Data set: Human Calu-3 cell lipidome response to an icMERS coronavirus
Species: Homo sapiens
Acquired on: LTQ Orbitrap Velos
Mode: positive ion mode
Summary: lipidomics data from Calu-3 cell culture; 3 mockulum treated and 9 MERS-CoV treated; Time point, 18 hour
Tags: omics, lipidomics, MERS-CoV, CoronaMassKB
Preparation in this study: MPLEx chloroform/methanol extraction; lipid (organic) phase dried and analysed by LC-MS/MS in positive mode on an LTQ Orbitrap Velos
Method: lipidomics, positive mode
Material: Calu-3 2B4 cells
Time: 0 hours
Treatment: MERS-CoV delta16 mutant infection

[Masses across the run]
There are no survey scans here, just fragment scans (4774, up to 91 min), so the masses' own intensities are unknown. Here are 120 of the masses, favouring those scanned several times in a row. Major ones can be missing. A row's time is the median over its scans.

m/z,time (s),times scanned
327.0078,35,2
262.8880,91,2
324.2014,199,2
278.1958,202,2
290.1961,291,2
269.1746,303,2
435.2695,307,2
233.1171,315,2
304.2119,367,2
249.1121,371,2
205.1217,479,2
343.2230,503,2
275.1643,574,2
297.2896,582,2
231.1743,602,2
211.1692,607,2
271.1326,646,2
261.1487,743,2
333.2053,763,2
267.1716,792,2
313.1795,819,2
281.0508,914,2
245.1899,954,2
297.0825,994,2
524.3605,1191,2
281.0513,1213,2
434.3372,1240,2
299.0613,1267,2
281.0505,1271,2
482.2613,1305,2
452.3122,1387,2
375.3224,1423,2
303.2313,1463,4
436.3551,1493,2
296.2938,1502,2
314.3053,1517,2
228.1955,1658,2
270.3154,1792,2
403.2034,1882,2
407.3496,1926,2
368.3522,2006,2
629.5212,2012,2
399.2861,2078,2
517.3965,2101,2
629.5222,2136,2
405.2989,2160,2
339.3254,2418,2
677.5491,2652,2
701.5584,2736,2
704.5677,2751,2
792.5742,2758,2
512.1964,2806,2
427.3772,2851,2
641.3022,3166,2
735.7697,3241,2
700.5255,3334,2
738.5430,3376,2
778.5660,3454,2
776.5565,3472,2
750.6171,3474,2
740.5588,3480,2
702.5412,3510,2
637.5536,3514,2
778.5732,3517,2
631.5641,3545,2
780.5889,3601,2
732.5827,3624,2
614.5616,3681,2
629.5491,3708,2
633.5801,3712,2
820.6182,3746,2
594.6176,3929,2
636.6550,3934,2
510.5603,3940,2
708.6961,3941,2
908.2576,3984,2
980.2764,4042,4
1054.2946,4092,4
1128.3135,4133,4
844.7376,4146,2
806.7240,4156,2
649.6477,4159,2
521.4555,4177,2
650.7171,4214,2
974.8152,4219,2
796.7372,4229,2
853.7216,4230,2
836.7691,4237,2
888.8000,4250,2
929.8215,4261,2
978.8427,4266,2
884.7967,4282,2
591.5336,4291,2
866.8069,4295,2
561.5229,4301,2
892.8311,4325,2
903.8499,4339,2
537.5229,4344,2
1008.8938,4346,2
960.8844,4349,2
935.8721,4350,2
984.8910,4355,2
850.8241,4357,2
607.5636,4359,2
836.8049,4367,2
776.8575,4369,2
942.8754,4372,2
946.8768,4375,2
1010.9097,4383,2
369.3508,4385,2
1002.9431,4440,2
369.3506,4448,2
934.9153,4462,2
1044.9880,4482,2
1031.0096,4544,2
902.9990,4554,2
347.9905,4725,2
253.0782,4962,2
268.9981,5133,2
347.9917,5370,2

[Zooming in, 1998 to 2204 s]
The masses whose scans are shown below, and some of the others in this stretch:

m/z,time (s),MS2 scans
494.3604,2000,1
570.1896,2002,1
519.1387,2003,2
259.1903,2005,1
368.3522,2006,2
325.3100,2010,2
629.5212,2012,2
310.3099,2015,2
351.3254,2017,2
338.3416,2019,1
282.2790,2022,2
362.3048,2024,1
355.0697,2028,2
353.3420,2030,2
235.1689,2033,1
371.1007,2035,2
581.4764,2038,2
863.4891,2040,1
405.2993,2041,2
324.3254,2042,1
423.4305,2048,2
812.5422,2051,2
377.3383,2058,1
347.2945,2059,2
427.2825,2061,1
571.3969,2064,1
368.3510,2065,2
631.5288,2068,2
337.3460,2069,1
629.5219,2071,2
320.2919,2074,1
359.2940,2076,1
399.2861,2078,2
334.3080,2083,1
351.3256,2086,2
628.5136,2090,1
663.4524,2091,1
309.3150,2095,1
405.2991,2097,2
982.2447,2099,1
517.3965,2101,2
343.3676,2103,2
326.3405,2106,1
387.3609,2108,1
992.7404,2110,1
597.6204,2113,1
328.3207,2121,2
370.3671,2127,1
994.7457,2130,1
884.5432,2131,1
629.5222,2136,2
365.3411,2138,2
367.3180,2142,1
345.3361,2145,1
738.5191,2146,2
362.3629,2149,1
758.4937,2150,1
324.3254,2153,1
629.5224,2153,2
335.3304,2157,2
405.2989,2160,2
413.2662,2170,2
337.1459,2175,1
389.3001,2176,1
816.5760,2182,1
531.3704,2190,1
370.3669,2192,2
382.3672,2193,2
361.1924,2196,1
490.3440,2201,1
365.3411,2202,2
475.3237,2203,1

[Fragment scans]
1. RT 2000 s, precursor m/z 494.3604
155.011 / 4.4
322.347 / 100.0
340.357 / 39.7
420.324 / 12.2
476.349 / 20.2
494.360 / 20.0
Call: Lipid LPE O-20:1 (C25H52NO6P, [M+H]+); chains and positions are not fixed. (p = 0.91).
Peaks:
155.011 C3H8O5P+
322.347 C22H44N+
340.357 C22H46NO+
420.324 C22H47NO4P+
476.349 C25H51NO5P+
494.360 precursor

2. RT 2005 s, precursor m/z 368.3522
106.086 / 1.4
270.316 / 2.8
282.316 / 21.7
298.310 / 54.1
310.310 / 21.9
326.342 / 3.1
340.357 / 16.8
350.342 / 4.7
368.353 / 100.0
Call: The ion is C23H46NO2+. (p = 0.99).
Peaks:
270.316 C18H40N+
282.316 C19H40N+
298.310 C19H40NO+
310.310 C20H40NO+
326.342 C21H44NO+
340.357 C22H46NO+
350.342 C23H44NO+
368.353 precursor

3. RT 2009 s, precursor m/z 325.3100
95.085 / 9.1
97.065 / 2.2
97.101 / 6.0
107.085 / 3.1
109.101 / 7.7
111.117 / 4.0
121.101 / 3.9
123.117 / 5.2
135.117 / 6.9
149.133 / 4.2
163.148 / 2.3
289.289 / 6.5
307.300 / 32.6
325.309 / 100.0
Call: C21H41O2+; most likely C21H40O2 as [M+H]+. No structure assigned. (p = 0.94).
Peaks:
95.085 C7H11+
97.065 C6H9O+
97.101 C7H13+
107.085 C8H11+
109.101 C8H13+
111.117 C8H15+
121.101 C9H13+
123.117 C9H15+
135.117 C10H15+
149.133 C11H17+
163.148 C12H19+
289.289 C21H37+
307.300 C21H39O+
325.309 precursor

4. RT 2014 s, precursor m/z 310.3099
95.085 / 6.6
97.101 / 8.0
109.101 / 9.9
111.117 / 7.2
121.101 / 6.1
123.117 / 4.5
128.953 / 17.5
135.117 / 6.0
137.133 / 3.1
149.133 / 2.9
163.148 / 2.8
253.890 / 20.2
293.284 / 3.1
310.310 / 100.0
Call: Tentative composition C20H40NO+. (p = 0.74).
Peaks:
95.085 C7H11+
97.101 C7H13+
109.101 C8H13+
111.117 C8H15+
121.101 C9H13+
123.117 C9H15+
135.117 C10H15+
137.133 C10H17+
149.133 C11H17+
163.148 C12H19+
293.284 C20H37O+
310.310 precursor

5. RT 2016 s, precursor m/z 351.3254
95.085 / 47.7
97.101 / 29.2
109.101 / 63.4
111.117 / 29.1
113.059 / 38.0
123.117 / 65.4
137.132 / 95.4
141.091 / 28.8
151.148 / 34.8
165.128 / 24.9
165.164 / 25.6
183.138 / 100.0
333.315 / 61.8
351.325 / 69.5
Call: The ion is C23H43O2+. (p = 0.98).
Peaks:
95.085 C7H11+
97.101 C7H13+
109.101 C8H13+
111.117 C8H15+
113.059 C6H9O2+
123.117 C9H15+
137.132 C10H17+
141.091 C8H13O2+
151.148 C11H19+
165.128 C11H17O+
165.164 C12H21+
183.138 C11H19O2+
333.315 C23H41O+
351.325 precursor

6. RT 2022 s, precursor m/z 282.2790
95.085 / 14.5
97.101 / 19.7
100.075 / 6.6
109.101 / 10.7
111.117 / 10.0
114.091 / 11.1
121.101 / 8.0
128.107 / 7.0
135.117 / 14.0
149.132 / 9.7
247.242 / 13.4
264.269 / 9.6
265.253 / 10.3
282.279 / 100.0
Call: Tentatively the lipid FA 18:1 amide (C18H35NO, [M+H]+). (p = 0.61).
Peaks:
95.085 C7H11+
97.101 C7H13+
100.075 C5H10NO+
109.101 C8H13+
111.117 C8H15+
114.091 C6H12NO+
121.101 C9H13+
128.107 C7H14NO+
135.117 C10H15+
149.132 C11H17+
247.242 C18H31+
264.269 C18H34N+
265.253 C18H33O+
282.279 precursor

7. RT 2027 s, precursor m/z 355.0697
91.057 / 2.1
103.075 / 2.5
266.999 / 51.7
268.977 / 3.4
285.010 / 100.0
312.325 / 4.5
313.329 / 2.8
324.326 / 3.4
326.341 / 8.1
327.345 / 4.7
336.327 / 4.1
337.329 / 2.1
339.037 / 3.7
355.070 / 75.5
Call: Reads as siloxane background ion. (p = 0.95)

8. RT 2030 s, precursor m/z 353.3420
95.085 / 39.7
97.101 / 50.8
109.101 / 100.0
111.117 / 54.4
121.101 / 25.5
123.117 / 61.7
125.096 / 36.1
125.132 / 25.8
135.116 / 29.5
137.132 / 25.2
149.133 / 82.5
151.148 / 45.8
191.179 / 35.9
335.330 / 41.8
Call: C23H45O2+; most likely C23H44O2 as [M+H]+. No structure assigned. (p = 0.89).
Peaks:
95.085 C7H11+
97.101 C7H13+
109.101 C8H13+
111.117 C8H15+
121.101 C9H13+
123.117 C9H15+
125.096 C8H13O+
125.132 C9H17+
135.116 C10H15+
137.132 C10H17+
149.133 C11H17+
151.148 C11H19+
191.179 C14H23+
335.330 C23H43O+

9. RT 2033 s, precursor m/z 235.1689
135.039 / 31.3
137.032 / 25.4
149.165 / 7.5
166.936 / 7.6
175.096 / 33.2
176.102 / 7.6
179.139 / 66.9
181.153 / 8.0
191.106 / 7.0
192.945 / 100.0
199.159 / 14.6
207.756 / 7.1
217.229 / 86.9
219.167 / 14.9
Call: The ion is C15H23O2+. A better scan would help confirm this. Much of the strong signal is not assigned to this ion.

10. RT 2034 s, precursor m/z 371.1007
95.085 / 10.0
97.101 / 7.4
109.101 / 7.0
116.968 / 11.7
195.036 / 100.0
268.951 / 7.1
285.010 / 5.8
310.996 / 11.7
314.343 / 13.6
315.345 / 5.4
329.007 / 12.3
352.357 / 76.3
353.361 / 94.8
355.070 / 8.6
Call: Fragments with one fitting formula: 109.101 C8H13+, 97.101 C7H13+, 95.085 C7H11+.

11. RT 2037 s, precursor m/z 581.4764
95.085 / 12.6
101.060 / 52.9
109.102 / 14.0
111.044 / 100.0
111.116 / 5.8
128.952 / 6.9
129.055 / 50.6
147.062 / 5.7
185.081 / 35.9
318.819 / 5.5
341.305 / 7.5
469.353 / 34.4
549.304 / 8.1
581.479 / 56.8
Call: Ranked ion formulas (unconfirmed): C35H65O6+ 0.84. If right, neutral C35H64O6, [M+H]+. Under C35H65O6+: fragments: 469.353 C27H49O6+, 341.305 C21H41O3+, 185.081 C9H13O4+, 129.055 C6H9O3+, 111.116 C8H15+, 111.044 C6H7O2+, 109.102 C8H13+, 101.060 C5H9O2+, 95.085 C7H11+.

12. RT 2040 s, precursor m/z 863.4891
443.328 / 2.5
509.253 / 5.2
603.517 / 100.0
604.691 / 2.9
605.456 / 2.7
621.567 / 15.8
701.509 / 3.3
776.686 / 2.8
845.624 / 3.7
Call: Tentative composition C48H72NaO12+. A better scan would help confirm this.

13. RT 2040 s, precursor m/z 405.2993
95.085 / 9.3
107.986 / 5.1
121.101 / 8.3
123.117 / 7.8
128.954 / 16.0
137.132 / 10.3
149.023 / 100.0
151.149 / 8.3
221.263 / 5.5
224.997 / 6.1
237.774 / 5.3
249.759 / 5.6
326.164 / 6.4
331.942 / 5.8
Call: Tentative composition C25H41O4+. A better scan would help confirm this. (p = 0.71).
Peaks:
95.085 C7H11+
121.101 C9H13+
123.117 C9H15+
137.132 C10H17+
149.023 C8H5O3+
151.149 C11H19+

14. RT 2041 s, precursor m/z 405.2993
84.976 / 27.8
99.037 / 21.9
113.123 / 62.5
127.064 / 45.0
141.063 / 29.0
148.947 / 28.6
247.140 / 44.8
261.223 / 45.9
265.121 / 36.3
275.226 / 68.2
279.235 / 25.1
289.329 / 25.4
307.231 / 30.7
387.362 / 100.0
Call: Tentative composition C25H41O4+. A better scan would help confirm this. Much of the strong signal is not assigned to this ion.

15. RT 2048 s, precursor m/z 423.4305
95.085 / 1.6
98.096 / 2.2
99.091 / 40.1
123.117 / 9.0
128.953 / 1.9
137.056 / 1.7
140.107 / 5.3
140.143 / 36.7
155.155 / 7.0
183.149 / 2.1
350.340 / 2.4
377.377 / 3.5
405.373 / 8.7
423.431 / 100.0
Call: Tentatively N-(2,2,6,6-tetramethylpiperidin-4-yl)octadecanamide, CCCCCCCCCCCCCCCCCC(=O)NC1CC(C)(C)NC(C)(C)C1 or a related isomer (C27H54N2O, [M+H]+). (p = 0.64).
Peaks:
95.085 C7H11+
98.096 C6H12N+
99.091 C5H11N2+
123.117 C9H15+
140.107 C8H14NO+
140.143 C9H18N+
155.155 C9H19N2+
183.149 C10H19N2O+
377.377 C26H49O+
423.431 precursor

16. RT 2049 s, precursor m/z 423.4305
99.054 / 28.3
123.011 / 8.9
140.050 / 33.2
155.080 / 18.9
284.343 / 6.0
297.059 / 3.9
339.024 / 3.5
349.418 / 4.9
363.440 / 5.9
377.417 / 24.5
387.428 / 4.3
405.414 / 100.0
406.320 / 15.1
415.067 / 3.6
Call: Tentative composition C27H55N2O+. A better scan would help confirm this.

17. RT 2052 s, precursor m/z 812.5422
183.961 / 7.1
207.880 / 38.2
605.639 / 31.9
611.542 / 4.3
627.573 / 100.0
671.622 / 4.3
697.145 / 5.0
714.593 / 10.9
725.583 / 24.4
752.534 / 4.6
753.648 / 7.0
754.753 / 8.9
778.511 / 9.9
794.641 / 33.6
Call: Tentative composition C44H79NO10P+.

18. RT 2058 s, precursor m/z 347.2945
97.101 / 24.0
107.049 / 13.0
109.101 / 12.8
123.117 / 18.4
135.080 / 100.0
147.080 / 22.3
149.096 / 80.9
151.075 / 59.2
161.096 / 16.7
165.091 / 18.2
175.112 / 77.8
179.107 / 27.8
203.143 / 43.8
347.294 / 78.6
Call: The ion is C23H39O2+. (p = 0.93).
Peaks:
97.101 C7H13+
107.049 C7H7O+
109.101 C8H13+
123.117 C9H15+
135.080 C9H11O+
147.080 C10H11O+
149.096 C10H13O+
151.075 C9H11O2+
161.096 C11H13O+
165.091 C10H13O2+
175.112 C12H15O+
179.107 C11H15O2+
203.143 C14H19O+
347.294 precursor

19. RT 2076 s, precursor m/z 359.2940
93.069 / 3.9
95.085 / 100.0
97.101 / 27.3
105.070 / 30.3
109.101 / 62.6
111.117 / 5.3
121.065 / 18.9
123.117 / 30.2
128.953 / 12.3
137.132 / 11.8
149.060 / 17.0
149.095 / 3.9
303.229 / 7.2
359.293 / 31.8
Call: The ion is C24H39O2+. (p = 0.99).
Peaks:
95.085 C7H11+
97.101 C7H13+
105.070 C8H9+
109.101 C8H13+
111.117 C8H15+
121.065 C8H9O+
123.117 C9H15+
137.132 C10H17+
149.060 C9H9O2+
359.293 precursor
Structure candidates, most likely first:
1-Phenyloctadecane-1,3-dione, CCCCCCCCCCCCCCCC(=O)CC(=O)c1ccccc1 as [M+H]+ (13%)
[(2R)-2-hydroxy-2-phenylethyl] hexadecanoate, CCCCCCCCCCCCCCCC(=O)OCC(O)c1ccccc1 as [M+H-H2O]+ (4%)
(4-ethenylphenyl) hexadecanoate, C=Cc1ccc(OC(=O)CCCCCCCCCCCCCCC)cc1 as [M+H]+ (3%)
[(Z)-2-phenylethenyl] hexadecanoate, CCCCCCCCCCCCCCCC(=O)OC=Cc1ccccc1 as [M+H]+ (in silico) (3%)
something else (77%)

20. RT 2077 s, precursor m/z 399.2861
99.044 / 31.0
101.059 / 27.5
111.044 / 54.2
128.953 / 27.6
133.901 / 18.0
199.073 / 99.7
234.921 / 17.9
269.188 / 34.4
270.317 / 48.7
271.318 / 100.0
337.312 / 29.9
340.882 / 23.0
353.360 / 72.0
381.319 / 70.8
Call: Fragments with one fitting formula: 111.044 C6H7O2+, 101.059 C5H9O2+, 99.044 C5H7O2+.

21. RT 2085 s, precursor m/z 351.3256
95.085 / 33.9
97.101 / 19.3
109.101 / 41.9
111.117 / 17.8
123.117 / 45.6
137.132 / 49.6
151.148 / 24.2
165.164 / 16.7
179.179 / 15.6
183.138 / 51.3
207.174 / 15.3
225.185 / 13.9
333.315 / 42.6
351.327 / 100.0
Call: The ion is C23H43O2+. (p = 0.98).
Peaks:
95.085 C7H11+
97.101 C7H13+
109.101 C8H13+
111.117 C8H15+
123.117 C9H15+
137.132 C10H17+
151.148 C11H19+
165.164 C12H21+
179.179 C13H23+
183.138 C11H19O2+
207.174 C14H23O+
225.185 C14H25O2+
333.315 C23H41O+
351.327 precursor

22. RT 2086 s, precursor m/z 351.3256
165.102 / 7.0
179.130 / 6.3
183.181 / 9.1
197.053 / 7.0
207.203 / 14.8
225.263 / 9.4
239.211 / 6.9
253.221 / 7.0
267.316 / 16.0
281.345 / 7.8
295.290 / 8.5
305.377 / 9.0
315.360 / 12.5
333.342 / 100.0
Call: The ion is C23H43O2+. A better scan would help confirm this. Much of the strong signal is not assigned to this ion.

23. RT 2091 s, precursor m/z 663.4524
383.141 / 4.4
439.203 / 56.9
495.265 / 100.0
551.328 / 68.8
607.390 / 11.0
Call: Level 2: Tris(2,4-di-tert-butylphenyl)phosphate | C42H63O4P | [M+H]+ | C(C)(C)(C)c1ccc(OP(=O)(Oc2ccc(C(C)(C)C)cc2C(C)(C)C)Oc2ccc(C(C)(C)C)cc2C(C)(C)C)c(C(C)(C)C)c1.
Peaks:
383.141 C22H24O4P+
439.203 C26H32O4P+
495.265 C30H40O4P+
551.328 C34H48O4P+
607.390 C38H56O4P+

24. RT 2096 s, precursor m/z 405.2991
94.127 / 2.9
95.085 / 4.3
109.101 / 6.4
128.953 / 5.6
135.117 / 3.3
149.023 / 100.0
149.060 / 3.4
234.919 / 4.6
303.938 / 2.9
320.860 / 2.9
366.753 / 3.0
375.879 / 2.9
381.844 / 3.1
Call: Tentative composition C25H41O4+. (p = 0.69).
Peaks:
95.085 C7H11+
109.101 C8H13+
149.023 C8H5O3+

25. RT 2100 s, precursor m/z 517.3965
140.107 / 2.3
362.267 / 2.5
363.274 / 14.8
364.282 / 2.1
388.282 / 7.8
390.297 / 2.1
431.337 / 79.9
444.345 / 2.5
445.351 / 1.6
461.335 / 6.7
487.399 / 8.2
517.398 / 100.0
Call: Ranked ion formulas (unconfirmed): C29H54N2NaO4+ 0.19.

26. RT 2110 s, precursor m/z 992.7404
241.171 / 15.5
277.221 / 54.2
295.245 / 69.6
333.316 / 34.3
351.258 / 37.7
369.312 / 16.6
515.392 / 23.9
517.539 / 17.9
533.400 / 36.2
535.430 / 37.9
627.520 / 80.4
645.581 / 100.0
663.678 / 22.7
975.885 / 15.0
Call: Tentative composition C57H102NO12+. A better scan would help confirm this.

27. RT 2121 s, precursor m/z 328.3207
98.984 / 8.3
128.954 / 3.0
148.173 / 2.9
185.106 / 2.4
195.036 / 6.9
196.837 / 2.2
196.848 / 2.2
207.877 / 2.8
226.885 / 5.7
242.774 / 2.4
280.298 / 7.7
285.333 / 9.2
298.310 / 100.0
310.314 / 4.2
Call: Tentative composition C20H42NO2+. (p = 0.75).
Peaks:
280.298 C19H38N+
298.310 C19H40NO+

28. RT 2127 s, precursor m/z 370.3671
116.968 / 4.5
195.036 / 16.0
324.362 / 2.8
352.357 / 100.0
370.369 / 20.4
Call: C23H48NO2+; most likely C23H47NO2 as [M+H]+. No structure assigned. (p = 0.96).
Peaks:
352.357 C23H46NO+
370.369 precursor

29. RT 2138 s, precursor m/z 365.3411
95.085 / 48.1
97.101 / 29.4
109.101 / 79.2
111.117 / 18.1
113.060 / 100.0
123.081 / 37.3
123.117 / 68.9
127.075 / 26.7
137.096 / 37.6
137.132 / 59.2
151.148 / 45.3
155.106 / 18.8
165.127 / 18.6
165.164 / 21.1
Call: The ion is C24H45O2+. (p = 0.96).
Peaks:
95.085 C7H11+
97.101 C7H13+
109.101 C8H13+
111.117 C8H15+
113.060 C6H9O2+
123.081 C8H11O+
123.117 C9H15+
127.075 C7H11O2+
137.096 C9H13O+
137.132 C10H17+
151.148 C11H19+
155.106 C9H15O2+
165.127 C11H17O+
165.164 C12H21+

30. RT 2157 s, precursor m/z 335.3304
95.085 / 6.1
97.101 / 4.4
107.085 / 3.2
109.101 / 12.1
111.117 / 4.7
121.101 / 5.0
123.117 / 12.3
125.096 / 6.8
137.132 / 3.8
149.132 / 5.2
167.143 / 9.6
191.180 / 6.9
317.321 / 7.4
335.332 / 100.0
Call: The ion is C23H43O+. (p = 1.00).
Peaks:
95.085 C7H11+
97.101 C7H13+
107.085 C8H11+
109.101 C8H13+
111.117 C8H15+
121.101 C9H13+
123.117 C9H15+
125.096 C8H13O+
137.132 C10H17+
149.132 C11H17+
167.143 C11H19O+
191.180 C14H23+
317.321 C23H41+
335.332 precursor

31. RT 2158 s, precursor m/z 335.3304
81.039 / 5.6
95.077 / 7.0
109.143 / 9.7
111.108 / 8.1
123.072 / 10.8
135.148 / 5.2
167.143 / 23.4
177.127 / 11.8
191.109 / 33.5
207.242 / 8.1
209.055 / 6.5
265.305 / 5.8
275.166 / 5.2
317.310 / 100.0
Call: The ion is C23H43O+. A better scan would help confirm this. Much of the strong signal is not assigned to this ion.

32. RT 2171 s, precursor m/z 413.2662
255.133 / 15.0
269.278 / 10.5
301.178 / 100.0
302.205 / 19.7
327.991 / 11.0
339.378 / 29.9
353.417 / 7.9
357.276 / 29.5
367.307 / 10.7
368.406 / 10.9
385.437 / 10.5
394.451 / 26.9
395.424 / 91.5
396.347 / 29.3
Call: Tentative composition C24H38NaO4+.

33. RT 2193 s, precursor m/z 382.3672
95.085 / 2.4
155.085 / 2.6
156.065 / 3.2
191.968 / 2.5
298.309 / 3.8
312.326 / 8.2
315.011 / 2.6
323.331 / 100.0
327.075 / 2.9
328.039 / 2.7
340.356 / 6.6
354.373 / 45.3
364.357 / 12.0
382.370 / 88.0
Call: C24H48NO2+; most likely C24H47NO2 as [M+H]+. No structure assigned. (p = 0.93).
Peaks:
312.326 C20H42NO+
323.331 C22H43O+
340.356 C22H46NO+
354.373 C23H48NO+
364.357 C24H46NO+
382.370 precursor

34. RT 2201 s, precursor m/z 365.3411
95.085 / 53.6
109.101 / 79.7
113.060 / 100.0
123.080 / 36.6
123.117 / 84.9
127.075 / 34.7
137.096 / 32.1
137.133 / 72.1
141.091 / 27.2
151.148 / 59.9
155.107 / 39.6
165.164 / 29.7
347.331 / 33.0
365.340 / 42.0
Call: The ion is C24H45O2+. (p = 0.96).
Peaks:
95.085 C7H11+
109.101 C8H13+
113.060 C6H9O2+
123.080 C8H11O+
123.117 C9H15+
127.075 C7H11O2+
137.096 C9H13O+
137.133 C10H17+
141.091 C8H13O2+
151.148 C11H19+
155.107 C9H15O2+
165.164 C12H21+
347.331 C24H43O+
365.340 precursor

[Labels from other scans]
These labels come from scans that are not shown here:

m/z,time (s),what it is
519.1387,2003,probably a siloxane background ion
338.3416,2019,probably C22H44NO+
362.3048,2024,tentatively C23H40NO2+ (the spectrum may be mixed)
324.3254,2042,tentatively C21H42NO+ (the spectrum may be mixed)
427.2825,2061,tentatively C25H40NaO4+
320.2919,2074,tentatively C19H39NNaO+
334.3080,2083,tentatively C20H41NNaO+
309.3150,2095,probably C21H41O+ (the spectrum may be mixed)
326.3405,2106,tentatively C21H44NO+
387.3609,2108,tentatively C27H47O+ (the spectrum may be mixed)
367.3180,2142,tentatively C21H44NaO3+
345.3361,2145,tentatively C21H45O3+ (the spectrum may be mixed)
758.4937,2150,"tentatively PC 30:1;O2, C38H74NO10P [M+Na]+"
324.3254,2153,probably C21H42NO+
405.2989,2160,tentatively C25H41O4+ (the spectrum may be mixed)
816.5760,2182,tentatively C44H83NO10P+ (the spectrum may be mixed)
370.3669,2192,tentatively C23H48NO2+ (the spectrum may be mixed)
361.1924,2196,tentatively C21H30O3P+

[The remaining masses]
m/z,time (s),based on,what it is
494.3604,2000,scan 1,"LPE O-20:1, C25H52NO6P [M+H]+"
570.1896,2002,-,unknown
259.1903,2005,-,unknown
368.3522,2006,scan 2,C23H46NO2+
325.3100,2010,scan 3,probably C21H40O2 [M+H]+
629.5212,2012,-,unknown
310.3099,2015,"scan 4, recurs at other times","tentatively C20H40NO+ (perhaps background, or a peak's tail)"
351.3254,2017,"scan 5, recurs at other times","C23H43O2+ (perhaps background, or a peak's tail)"
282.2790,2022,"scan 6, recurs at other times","tentatively FA 18:1 amide, C18H35NO [M+H]+, usually a lab contaminant (perhaps background, or a peak's tail)"
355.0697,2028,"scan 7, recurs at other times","probably a siloxane background ion (perhaps background, or a peak's tail)"
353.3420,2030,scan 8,probably C23H44O2 [M+H]+
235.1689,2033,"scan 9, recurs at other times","probably C15H23O2+ (the spectrum may be mixed) (perhaps background, or a peak's tail)"
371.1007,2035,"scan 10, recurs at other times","unknown (perhaps background, or a peak's tail)"
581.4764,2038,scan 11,unknown
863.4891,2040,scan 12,tentatively C48H72NaO12+
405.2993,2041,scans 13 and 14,tentatively C25H41O4+
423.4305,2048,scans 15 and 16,"tentatively N-(2,2,6,6-tetramethylpiperidin-4-yl)octadecanamide or an isomer, C27H54N2O [M+H]+, usually a lab contaminant"
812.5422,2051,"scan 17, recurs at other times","tentatively C44H79NO10P+ (perhaps background, or a peak's tail)"
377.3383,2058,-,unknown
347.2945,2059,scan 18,C23H39O2+
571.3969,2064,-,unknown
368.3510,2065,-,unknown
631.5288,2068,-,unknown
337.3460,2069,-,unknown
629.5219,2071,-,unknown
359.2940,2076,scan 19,C24H39O2+
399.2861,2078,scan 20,unknown
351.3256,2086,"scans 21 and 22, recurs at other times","C23H43O2+ (perhaps background, or a peak's tail)"
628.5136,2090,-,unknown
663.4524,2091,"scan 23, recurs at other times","putatively Tris(2,4-di-tert-butylphenyl)phosphate, C42H63O4P [M+H]+, usually a lab contaminant (perhaps background, or a peak's tail)"
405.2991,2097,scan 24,tentatively C25H41O4+
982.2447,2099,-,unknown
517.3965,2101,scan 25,unknown
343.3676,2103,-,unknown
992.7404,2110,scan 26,tentatively C57H102NO12+
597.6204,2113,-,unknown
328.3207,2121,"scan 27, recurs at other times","tentatively C20H42NO2+ (perhaps background, or a peak's tail)"
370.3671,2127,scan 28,probably C23H47NO2 [M+H]+
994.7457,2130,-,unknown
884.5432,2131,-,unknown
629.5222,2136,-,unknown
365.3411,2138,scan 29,C24H45O2+
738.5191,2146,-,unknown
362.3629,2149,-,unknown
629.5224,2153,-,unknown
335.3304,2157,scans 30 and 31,C23H43O+
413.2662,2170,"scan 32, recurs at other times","tentatively C24H38NaO4+ (perhaps background, or a peak's tail)"
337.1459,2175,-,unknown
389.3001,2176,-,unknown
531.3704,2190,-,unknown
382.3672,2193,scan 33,probably C24H47NO2 [M+H]+
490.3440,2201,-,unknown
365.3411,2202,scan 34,C24H45O2+
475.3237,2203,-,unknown